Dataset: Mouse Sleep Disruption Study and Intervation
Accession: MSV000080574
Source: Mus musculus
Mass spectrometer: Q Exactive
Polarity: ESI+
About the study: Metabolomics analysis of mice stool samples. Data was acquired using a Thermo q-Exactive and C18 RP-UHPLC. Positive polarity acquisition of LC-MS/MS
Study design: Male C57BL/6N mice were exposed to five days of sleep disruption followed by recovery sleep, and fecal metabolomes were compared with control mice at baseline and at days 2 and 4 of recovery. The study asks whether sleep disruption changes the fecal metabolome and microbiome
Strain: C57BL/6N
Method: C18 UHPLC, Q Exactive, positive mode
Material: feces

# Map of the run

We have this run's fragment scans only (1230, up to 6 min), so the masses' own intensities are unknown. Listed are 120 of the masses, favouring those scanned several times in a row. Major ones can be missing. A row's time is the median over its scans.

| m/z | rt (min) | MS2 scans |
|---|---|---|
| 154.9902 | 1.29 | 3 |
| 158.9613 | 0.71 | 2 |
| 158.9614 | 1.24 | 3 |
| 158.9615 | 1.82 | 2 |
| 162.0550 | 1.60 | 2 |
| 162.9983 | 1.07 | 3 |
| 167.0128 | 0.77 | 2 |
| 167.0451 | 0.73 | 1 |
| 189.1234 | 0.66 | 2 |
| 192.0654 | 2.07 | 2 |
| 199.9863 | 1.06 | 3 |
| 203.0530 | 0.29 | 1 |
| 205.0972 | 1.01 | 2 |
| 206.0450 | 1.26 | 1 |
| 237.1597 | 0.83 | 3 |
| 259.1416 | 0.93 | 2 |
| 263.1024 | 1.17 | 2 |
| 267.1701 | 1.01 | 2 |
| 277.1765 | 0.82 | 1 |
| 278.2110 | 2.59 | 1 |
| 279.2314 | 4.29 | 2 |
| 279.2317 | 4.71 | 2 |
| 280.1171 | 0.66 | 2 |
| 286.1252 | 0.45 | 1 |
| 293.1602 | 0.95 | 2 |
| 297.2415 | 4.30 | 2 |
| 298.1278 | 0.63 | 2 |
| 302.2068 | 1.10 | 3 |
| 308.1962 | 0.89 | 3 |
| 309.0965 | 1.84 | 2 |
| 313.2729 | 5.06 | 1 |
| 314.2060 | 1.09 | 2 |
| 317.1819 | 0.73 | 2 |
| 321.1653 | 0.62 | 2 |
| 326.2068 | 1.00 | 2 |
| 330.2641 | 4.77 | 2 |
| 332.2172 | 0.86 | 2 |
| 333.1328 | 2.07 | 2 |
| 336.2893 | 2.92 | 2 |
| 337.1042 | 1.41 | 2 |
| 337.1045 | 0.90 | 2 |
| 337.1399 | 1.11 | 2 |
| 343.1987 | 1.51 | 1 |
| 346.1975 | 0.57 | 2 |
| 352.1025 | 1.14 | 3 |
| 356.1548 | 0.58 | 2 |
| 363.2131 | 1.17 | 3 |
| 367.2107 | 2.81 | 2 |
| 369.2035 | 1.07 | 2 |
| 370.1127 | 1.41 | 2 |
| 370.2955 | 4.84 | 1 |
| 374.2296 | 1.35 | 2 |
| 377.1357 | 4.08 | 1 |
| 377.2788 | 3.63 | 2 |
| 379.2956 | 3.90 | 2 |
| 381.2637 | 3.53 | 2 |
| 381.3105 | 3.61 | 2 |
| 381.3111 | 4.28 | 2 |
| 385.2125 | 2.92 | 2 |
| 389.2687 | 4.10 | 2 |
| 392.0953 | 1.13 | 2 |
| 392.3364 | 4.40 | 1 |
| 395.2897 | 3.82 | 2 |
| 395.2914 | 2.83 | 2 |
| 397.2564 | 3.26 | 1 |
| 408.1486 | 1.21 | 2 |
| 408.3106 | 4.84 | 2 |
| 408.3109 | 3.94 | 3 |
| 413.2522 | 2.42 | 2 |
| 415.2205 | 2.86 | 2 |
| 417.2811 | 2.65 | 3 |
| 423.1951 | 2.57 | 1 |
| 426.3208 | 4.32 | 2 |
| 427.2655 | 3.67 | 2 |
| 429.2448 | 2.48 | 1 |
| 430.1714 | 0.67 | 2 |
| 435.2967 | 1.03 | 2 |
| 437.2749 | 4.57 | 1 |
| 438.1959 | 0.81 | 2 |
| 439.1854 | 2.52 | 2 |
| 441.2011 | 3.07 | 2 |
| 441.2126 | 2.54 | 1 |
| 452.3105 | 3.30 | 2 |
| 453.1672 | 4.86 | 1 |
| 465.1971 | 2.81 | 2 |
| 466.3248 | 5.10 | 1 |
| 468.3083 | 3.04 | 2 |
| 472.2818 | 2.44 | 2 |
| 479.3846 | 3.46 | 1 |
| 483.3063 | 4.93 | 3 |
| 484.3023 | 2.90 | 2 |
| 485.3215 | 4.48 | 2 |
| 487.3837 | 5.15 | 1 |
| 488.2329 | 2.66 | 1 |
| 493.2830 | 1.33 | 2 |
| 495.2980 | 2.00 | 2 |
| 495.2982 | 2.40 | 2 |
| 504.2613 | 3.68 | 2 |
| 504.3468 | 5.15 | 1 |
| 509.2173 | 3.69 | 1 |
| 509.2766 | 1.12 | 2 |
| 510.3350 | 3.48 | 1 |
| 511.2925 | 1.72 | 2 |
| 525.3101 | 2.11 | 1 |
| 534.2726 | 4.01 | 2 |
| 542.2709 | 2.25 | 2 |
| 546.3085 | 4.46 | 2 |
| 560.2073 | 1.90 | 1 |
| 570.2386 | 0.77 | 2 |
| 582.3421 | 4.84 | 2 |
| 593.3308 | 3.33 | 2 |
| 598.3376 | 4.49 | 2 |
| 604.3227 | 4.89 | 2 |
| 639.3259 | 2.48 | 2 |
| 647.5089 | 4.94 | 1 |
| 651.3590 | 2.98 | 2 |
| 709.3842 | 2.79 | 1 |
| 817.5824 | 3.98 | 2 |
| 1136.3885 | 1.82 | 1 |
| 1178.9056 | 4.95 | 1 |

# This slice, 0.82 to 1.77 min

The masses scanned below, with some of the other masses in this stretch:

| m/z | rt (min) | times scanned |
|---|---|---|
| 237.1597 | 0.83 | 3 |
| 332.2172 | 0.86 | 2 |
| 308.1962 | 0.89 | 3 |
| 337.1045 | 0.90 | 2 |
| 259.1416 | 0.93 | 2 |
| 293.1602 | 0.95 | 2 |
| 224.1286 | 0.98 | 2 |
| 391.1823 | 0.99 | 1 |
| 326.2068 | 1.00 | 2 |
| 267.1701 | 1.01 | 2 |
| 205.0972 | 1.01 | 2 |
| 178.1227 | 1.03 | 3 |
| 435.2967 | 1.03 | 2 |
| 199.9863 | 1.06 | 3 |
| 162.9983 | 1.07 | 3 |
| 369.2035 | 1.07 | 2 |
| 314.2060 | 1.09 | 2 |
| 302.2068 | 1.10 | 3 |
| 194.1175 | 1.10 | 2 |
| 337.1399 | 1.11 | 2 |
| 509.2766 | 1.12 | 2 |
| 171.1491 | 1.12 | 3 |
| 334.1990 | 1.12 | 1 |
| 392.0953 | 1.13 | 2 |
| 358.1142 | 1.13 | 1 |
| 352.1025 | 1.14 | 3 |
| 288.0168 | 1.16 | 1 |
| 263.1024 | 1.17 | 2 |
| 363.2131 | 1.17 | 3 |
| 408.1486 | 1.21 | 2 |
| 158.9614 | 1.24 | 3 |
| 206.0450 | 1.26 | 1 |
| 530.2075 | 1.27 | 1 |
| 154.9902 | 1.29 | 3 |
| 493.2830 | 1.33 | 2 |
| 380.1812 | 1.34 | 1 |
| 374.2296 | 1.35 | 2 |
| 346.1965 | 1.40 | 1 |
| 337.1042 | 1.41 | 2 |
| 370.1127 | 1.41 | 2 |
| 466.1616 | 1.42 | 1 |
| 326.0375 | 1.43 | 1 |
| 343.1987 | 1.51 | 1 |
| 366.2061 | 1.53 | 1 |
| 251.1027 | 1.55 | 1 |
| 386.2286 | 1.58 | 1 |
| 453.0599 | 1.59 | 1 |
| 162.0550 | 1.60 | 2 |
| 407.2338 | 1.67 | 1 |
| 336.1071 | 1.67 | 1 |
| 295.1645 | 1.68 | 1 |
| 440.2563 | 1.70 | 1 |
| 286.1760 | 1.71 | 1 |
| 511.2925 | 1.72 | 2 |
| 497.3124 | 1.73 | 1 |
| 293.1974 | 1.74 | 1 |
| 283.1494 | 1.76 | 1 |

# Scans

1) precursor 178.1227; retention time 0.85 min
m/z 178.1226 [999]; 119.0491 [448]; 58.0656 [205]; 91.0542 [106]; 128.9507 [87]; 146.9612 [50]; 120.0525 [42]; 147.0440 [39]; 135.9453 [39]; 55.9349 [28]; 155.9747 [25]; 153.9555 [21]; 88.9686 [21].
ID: [M]+ of C11H16NO, probably trimethyl(phenacyl)azanium, C[N+](C)(C)CC(=O)c1ccccc1.
Candidates for C11H16NO [M]+, with the chance of each: trimethyl(phenacyl)azanium, C[N+](C)(C)CC(=O)c1ccccc1: 0.76 | not listed: 0.24
Annotated peaks: 58.0656 C3H8N+ dimethyliminium | 91.0542 C7H7+ | 119.0491 C8H7O+ | 178.1226 C11H16NO+ precursor

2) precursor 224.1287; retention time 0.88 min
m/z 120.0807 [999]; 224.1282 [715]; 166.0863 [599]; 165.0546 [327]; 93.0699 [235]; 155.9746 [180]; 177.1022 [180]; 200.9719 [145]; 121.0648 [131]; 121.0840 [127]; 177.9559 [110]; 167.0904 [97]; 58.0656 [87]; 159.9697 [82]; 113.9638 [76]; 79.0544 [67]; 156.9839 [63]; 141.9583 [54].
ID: The ion is C12H18NO3+. This scan alone may not settle the call.
Annotated peaks: 58.0656 C3H8N+ | 79.0544 C6H7+ | 93.0699 C7H9+ | 120.0807 C8H10N+ | 121.0648 C8H9O+ | 165.0546 C9H9O3+ | 166.0863 C9H12NO2+ | 224.1282 C12H18NO3+ precursor

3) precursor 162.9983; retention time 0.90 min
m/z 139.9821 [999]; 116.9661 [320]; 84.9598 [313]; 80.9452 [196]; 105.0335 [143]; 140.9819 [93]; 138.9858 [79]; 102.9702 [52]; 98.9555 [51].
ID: Likely inorganic or metal-containing ion. This scan alone may not settle the call.

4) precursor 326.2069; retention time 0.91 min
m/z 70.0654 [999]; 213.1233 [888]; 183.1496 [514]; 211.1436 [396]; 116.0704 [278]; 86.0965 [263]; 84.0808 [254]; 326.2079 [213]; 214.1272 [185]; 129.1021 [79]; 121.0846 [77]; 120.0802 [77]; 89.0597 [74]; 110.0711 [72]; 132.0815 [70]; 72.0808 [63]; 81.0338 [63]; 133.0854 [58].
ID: Tentatively Ile-Pro-Pro, CCC(C)C(N)C(=O)N1CCCC1C(=O)N1CCCC1C(=O)O or a related isomer (C16H27N3O4, [M+H]+). Likely class: Polypeptides.
Annotated peaks: 70.0654 C4H8N+ | 72.0808 C4H10N+ | 81.0338 C5H5O+ | 84.0808 C5H10N+ | 86.0965 C5H12N+ | 110.0711 C5H8N3+ | 116.0704 C5H10NO2+ | 120.0802 C8H10N+ | 129.1021 C6H13N2O+ | 132.0815 C9H10N+ | 183.1496 C10H19N2O+ | 211.1436 C11H19N2O2+ | 213.1233 C10H17N2O3+ | 326.2079 C16H28N3O4+ precursor

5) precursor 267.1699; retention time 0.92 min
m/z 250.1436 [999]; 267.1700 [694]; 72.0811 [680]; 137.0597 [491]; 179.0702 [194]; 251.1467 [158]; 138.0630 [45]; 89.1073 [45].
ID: [M+H]+ of C14H22N2O3, probably COc1cc(CCC(=O)NCCCCN)ccc1O. Likely class: Phenols.
Candidates for C14H22N2O3 [M+H]+, with the chance of each: COc1cc(CCC(=O)NCCCCN)ccc1O: 0.76 | not listed: 0.24
Annotated peaks: 72.0811 C4H10N+ | 89.1073 C4H13N2+ | 137.0597 C8H9O2+ | 179.0702 C10H11O3+ | 250.1436 C14H20NO3+ | 267.1700 C14H23N2O3+ precursor

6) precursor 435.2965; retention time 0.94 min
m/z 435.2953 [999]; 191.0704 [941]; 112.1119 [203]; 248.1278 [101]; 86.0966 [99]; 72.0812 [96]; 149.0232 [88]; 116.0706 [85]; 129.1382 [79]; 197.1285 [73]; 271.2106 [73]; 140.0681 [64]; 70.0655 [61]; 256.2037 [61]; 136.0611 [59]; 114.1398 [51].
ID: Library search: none. Formula candidates: C23H39N4O4+, score 0.41. Low-mass fragments fit 129.1382 C7H17N2+, 116.0706 C5H10NO2+, 112.1119 C7H14N+, 86.0966 C5H12N+, 72.0812 C4H10N+, 70.0655 C4H8N+.

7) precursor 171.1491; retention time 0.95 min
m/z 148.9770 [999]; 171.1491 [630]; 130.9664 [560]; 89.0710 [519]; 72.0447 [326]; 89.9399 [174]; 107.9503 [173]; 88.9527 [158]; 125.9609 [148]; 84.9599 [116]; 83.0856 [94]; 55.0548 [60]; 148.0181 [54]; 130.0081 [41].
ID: Best ion formula, uncertain: C9H19N2O+. Much of the strong signal is not assigned to this ion.

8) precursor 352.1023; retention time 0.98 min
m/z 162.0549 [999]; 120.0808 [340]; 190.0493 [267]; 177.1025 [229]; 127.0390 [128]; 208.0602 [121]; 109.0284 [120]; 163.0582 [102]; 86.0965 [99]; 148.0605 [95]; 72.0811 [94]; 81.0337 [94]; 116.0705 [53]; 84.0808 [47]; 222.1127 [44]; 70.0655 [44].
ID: The ion is C16H18NO8+.
Annotated peaks: 70.0655 C4H8N+ | 72.0811 C4H10N+ | 81.0337 C5H5O+ | 84.0808 C5H10N+ | 86.0965 C5H12N+ | 109.0284 C6H5O2+ | 116.0705 C5H10NO2+ | 120.0808 C8H10N+ | 127.0390 C6H7O3+ | 148.0605 C5H10NO4+ | 162.0549 C9H8NO2+ | 190.0493 C10H8NO3+ | 208.0602 C10H10NO4+ | 222.1127 C12H16NO3+

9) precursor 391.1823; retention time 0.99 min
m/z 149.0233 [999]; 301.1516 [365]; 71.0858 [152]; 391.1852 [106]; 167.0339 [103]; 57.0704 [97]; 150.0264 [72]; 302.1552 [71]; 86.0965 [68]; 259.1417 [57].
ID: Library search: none. Formula: undetermined. Low-mass fragments fit 86.0965 C5H12N+, 71.0858 C5H11+, 57.0704 C4H9+.

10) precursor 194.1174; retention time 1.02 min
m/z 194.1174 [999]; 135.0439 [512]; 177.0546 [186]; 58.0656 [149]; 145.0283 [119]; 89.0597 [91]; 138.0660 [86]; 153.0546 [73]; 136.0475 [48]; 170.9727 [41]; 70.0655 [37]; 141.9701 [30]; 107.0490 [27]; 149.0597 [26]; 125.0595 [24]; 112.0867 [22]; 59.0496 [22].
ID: Best ion formula, uncertain: C11H16NO2+.
Candidates for C11H16NO2 [M]+, with the chance of each: (4-carboxyphenyl)methyl-trimethylazanium, C[N+](C)(C)Cc1ccc(C(=O)O)cc1: 0.16 | not listed: 0.84
Annotated peaks: 58.0656 C3H8N+ | 59.0496 C3H7O+ | 70.0655 C4H8N+ | 107.0490 C7H7O+ | 125.0595 C7H9O2+ | 135.0439 C8H7O2+ | 149.0597 C9H9O2+ | 194.1174 C11H16NO2+ precursor

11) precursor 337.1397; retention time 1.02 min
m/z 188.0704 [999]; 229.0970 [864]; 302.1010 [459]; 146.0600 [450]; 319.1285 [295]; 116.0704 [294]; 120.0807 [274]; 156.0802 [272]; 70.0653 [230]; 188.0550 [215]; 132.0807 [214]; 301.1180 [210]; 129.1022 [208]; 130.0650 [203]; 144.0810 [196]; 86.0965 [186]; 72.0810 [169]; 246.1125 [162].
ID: Ion C16H21N2O6+, likely [M+H]+ of C16H20N2O6; structure open. This scan alone may not settle the call.
Annotated peaks: 70.0653 C4H8N+ | 72.0810 C4H10N+ | 86.0965 C5H12N+ | 116.0704 C5H10NO2+ | 120.0807 C8H10N+ | 129.1022 C6H13N2O+ | 130.0650 C9H8N+ | 132.0807 C9H10N+ | 144.0810 C10H10N+ | 146.0600 C9H8NO+ | 156.0802 C11H10N+ | 188.0550 C7H10NO5+ | 188.0704 C11H10NO2+ | 229.0970 C13H13N2O2+ | 246.1125 C14H16NO3+ | 301.1180 C16H17N2O4+ | 302.1010 C16H16NO5+ | 319.1285 C16H19N2O5+

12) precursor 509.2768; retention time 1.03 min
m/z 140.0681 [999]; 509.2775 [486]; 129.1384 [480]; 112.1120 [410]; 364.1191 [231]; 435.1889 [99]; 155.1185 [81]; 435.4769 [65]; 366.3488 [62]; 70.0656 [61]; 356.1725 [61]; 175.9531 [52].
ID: Ion C28H37N4O5+, likely [M+H]+ of C28H36N4O5; structure open. This scan alone may not settle the call.
Annotated peaks: 70.0656 C4H8N+ | 112.1120 C7H14N+ | 129.1384 C7H17N2+ | 155.1185 C8H15N2O+ | 364.1191 C21H18NO5+ | 509.2775 C28H37N4O5+ precursor

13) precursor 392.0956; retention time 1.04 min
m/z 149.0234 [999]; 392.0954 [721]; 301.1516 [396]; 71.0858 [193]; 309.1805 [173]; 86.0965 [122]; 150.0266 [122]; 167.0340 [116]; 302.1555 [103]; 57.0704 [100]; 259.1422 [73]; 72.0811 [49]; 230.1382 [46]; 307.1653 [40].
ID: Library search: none. Formula: undetermined. Low-mass fragments fit 86.0965 C5H12N+, 71.0858 C5H11+, 57.0704 C4H9+.

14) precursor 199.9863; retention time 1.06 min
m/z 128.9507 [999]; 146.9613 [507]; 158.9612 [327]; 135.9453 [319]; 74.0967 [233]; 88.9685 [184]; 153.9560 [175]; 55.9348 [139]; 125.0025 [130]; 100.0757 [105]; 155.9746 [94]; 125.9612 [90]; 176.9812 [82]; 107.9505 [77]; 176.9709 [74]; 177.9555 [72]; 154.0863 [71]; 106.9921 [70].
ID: Likely inorganic or metal-containing ion.

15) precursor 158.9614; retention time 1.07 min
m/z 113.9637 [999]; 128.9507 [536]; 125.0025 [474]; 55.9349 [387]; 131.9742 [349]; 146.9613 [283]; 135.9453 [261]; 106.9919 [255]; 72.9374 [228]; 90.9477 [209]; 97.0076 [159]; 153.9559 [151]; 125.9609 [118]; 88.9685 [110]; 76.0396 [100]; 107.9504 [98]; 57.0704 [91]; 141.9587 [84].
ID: Likely salt cluster ion.

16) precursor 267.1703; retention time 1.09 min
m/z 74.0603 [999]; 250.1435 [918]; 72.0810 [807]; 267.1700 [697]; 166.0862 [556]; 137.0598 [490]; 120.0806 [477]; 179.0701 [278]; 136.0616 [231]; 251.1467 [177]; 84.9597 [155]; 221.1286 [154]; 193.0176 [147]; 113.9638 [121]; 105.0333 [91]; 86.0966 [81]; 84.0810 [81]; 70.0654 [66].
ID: Ion C14H23N2O3+, likely [M+H]+ of C14H22N2O3; structure open. Likely class: Phenols.
Candidates for C14H22N2O3 [M+H]+, with the chance of each: COc1cc(CCC(=O)NCCCCN)ccc1O: 0.51 | COc1ccc(CCC(=O)NCCCCN)cc1O (in silico): 0.04 | not listed: 0.45
Annotated peaks: 70.0654 C4H8N+ | 72.0810 C4H10N+ | 74.0603 C3H8NO+ | 84.0810 C5H10N+ | 86.0966 C5H12N+ | 105.0333 C7H5O+ | 120.0806 C8H10N+ | 137.0598 C8H9O2+ | 166.0862 C9H12NO2+ | 179.0701 C10H11O3+ | 221.1286 C12H17N2O2+ | 250.1435 C14H20NO3+ | 267.1700 C14H23N2O3+ precursor

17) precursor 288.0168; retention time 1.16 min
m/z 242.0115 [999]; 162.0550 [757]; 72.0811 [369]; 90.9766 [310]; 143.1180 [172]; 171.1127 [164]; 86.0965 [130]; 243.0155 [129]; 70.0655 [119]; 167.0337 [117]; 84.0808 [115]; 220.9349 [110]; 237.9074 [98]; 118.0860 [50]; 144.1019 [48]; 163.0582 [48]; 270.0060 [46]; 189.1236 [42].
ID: Ion C10H10NO7S+, likely [M+H]+ of C10H9NO7S; structure open.
Candidates for C10H9NO7S [M+H]+, with the chance of each: O=C(O)CC1C(=O)Nc2ccc(OS(=O)(=O)O)cc21 (in silico): 0.11 | not listed: 0.89
Annotated peaks: 162.0550 C9H8NO2+ | 167.0337 C8H7O4+ | 242.0115 C9H8NO5S+ | 270.0060 C10H8NO6S+

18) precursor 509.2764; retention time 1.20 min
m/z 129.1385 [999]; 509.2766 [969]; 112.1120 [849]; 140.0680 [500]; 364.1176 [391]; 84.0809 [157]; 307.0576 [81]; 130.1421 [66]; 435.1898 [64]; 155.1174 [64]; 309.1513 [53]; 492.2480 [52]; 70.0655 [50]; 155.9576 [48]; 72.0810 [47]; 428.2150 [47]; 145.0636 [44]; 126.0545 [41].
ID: Ion C28H37N4O5+, likely [M+H]+ of C28H36N4O5; structure open.
Annotated peaks: 70.0655 C4H8N+ | 72.0810 C4H10N+ | 84.0809 C5H10N+ | 112.1120 C7H14N+ | 126.0545 C6H8NO2+ | 129.1385 C7H17N2+ | 155.1174 C8H15N2O+ | 364.1176 C21H18NO5+ | 435.1898 C25H27N2O5+ | 492.2480 C28H34N3O5+ | 509.2766 C28H37N4O5+ precursor

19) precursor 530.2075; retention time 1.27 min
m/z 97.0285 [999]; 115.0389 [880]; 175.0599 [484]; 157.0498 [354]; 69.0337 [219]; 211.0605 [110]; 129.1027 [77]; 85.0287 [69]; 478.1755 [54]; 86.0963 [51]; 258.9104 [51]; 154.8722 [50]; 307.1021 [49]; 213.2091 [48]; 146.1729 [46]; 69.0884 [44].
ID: Best ion formula, uncertain: C20H36NO15+.
Candidates for C20H32O15 [M+NH4]+, with the chance of each: alpha-Kdo1Me-(2->8)-alpha-Kdo-OAll, C=CCOC1(C(=O)O)CC(O)C(O)C(C(O)COC2(C(=O)OC)CC(O)C(O)C(C(O)CO)O2)O1: 0.13 | not listed: 0.87
Annotated peaks: 69.0337 C4H5O+ | 85.0287 C4H5O2+ | 97.0285 C5H5O2+ | 115.0389 C5H7O3+ | 157.0498 C7H9O4+ | 175.0599 C7H11O5+ | 211.0605 C10H11O5+ | 307.1021 C12H19O9+ | 478.1755 C16H32NO15+

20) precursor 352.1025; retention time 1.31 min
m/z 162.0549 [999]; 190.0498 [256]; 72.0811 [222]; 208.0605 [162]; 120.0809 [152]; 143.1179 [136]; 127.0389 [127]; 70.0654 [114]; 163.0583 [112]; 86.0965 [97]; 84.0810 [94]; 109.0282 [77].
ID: The ion is C16H18NO8+.
Annotated peaks: 70.0654 C4H8N+ | 72.0811 C4H10N+ | 84.0810 C5H10N+ | 86.0965 C5H12N+ | 109.0282 C6H5O2+ | 120.0809 C8H10N+ | 127.0389 C6H7O3+ | 162.0549 C9H8NO2+ | 190.0498 C10H8NO3+ | 208.0605 C10H10NO4+

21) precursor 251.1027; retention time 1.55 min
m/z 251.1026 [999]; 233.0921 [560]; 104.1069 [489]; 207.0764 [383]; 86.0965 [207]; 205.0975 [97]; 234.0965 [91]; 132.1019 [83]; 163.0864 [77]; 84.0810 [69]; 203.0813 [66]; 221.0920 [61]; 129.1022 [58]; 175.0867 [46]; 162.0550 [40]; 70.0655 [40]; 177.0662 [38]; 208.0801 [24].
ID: Ion C12H15N2O4+, likely [M+H]+ of C12H14N2O4; structure open.
Annotated peaks: 70.0655 C4H8N+ | 84.0810 C5H10N+ | 162.0550 C9H8NO2+ | 163.0864 C9H11N2O+ | 175.0867 C10H11N2O+ | 177.0662 C9H9N2O2+ | 203.0813 C11H11N2O2+ | 205.0975 C11H13N2O2+ | 207.0764 C10H11N2O3+ | 221.0920 C11H13N2O3+ | 233.0921 C12H13N2O3+ | 251.1026 C12H15N2O4+ precursor

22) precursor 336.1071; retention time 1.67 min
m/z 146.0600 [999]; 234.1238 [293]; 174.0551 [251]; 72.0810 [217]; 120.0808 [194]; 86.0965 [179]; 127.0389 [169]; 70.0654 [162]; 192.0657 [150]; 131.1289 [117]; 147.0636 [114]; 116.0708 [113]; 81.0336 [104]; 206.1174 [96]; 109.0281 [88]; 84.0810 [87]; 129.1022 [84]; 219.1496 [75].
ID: The ion is C16H18NO7+.
Candidates for C16H19NO8 [M+H-H2O]+, with the chance of each: 2-oxindole-3-acetyl-glucose, O=C(CC1C(=O)Nc2ccccc21)OC1OC(CO)C(O)C(O)C1O: 0.08 | O=C(CC1C(=O)Nc2ccccc21)OCC1OC(O)C(O)C(O)C1O (in silico): 0.05 | not listed: 0.87
Annotated peaks: 70.0654 C4H8N+ | 72.0810 C4H10N+ | 81.0336 C5H5O+ | 84.0810 C5H10N+ | 86.0965 C5H12N+ | 109.0281 C6H5O2+ | 116.0708 C5H10NO2+ | 120.0808 C8H10N+ | 127.0389 C6H7O3+ | 146.0600 C9H8NO+ | 174.0551 C10H8NO2+ | 192.0657 C10H10NO3+ | 206.1174 C12H16NO2+

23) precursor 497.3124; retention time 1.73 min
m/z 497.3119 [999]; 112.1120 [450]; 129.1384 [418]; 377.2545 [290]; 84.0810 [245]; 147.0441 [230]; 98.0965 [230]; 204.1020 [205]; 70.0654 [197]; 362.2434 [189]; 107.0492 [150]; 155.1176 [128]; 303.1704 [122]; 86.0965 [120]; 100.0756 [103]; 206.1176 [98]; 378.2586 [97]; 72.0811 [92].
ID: Ion C28H41N4O4+, likely [M+H]+ of C28H40N4O4; structure open.
Candidates for C28H40N4O4 [M+H]+, with the chance of each: O=C1CC(c2ccc(O)cc2)NCCCNCCCCN(C(=O)CCc2ccc(O)cc2)CCCN1 (in silico): 0.20 | not listed: 0.80
Annotated peaks: 70.0654 C4H8N+ | 72.0811 C4H10N+ | 84.0810 C5H10N+ | 86.0965 C5H12N+ | 98.0965 C6H12N+ | 100.0756 C5H10NO+ | 107.0492 C7H7O+ | 112.1120 C7H14N+ | 129.1384 C7H17N2+ | 147.0441 C9H7O2+ | 155.1176 C8H15N2O+ | 204.1020 C12H14NO2+ | 206.1176 C12H16NO2+ | 303.1704 C17H23N2O3+ | 362.2434 C20H32N3O3+ | 377.2545 C20H33N4O3+ | 497.3119 C28H41N4O4+ precursor

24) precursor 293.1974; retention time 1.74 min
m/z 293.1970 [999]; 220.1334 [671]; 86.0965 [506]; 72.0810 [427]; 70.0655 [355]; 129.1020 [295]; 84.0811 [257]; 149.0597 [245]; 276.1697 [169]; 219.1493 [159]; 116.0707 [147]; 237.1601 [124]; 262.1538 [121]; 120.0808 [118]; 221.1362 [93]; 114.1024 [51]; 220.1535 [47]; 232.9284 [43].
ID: Level 4: C15H24N4O2 | [M+H]+.
Annotated peaks: 70.0655 C4H8N+ | 72.0810 C4H10N+ | 84.0811 C5H10N+ | 86.0965 C5H12N+ | 114.1024 C5H12N3+ | 116.0707 C5H10NO2+ | 120.0808 C8H10N+ | 129.1020 C6H13N2O+ | 149.0597 C9H9O2+ | 219.1493 C13H19N2O+ | 220.1334 C13H18NO2+ | 237.1601 C13H21N2O2+ | 262.1538 C14H20N3O2+ | 276.1697 C15H22N3O2+ | 293.1970 C15H25N4O2+ precursor

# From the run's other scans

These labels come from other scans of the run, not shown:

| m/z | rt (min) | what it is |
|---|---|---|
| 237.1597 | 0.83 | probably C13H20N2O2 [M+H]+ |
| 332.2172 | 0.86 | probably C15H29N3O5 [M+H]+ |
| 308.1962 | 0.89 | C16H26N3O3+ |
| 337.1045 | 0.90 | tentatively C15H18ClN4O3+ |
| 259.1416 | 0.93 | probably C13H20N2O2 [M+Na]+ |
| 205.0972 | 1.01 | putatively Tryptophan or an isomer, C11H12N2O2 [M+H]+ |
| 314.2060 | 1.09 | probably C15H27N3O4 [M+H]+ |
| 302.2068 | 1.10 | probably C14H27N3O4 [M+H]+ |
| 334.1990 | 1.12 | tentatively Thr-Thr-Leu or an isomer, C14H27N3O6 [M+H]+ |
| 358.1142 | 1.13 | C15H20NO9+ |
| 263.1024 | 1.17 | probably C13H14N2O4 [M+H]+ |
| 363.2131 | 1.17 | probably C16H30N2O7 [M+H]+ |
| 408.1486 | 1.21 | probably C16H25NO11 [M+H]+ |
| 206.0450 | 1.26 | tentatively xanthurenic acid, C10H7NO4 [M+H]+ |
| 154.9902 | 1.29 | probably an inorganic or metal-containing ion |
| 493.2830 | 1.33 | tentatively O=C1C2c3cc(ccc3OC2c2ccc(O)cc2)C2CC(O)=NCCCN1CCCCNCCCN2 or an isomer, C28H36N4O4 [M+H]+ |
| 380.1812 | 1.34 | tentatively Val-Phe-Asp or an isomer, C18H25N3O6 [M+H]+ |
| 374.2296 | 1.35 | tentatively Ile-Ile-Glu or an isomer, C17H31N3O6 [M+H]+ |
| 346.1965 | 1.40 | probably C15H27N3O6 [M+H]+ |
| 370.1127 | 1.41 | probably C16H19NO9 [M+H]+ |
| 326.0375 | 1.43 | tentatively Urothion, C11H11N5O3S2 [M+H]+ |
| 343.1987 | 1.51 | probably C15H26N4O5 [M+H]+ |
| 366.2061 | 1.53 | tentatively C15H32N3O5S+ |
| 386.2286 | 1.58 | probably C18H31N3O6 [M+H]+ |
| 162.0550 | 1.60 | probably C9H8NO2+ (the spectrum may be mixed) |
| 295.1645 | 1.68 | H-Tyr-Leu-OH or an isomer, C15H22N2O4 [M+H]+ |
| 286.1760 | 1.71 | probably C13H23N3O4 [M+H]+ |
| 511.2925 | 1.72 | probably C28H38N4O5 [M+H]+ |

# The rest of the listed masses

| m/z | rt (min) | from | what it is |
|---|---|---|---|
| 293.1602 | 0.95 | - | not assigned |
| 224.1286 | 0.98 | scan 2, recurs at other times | probably C12H18NO3+ (perhaps background, or a peak's tail) |
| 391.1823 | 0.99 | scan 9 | not assigned |
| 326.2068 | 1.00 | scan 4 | tentatively Ile-Pro-Pro or an isomer, C16H27N3O4 [M+H]+ |
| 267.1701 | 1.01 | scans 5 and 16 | likely COc1cc(CCC(=O)NCCCCN)ccc1O, C14H22N2O3 [M+H]+ |
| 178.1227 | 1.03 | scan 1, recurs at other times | likely trimethyl(phenacyl)azanium, C11H16NO [M]+ (perhaps background, or a peak's tail) |
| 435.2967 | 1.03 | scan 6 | not assigned |
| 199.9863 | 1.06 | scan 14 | probably an inorganic or metal-containing ion |
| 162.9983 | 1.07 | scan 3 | probably an inorganic or metal-containing ion |
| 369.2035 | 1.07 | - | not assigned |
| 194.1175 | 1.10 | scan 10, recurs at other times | tentatively C11H16NO2+ (perhaps background, or a peak's tail) |
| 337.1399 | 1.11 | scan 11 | probably C16H20N2O6 [M+H]+ |
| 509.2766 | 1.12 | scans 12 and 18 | probably C28H36N4O5 [M+H]+ |
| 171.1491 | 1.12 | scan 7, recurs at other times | tentatively C9H19N2O+ (the spectrum may be mixed) (perhaps background, or a peak's tail) |
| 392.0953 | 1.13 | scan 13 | not assigned |
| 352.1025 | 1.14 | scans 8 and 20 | C16H18NO8+ |
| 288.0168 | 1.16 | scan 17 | probably C10H9NO7S [M+H]+ |
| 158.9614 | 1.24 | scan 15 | probably a salt cluster ion |
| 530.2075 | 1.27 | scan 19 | tentatively C20H36NO15+ |
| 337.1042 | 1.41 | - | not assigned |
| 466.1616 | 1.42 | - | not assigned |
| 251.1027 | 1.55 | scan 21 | probably C12H14N2O4 [M+H]+ |
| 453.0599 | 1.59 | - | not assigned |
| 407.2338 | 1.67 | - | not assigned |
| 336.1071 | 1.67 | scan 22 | C16H18NO7+ |
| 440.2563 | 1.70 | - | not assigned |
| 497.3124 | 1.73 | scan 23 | probably C28H40N4O4 [M+H]+ |
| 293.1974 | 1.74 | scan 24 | probably C15H24N4O2 [M+H]+ |
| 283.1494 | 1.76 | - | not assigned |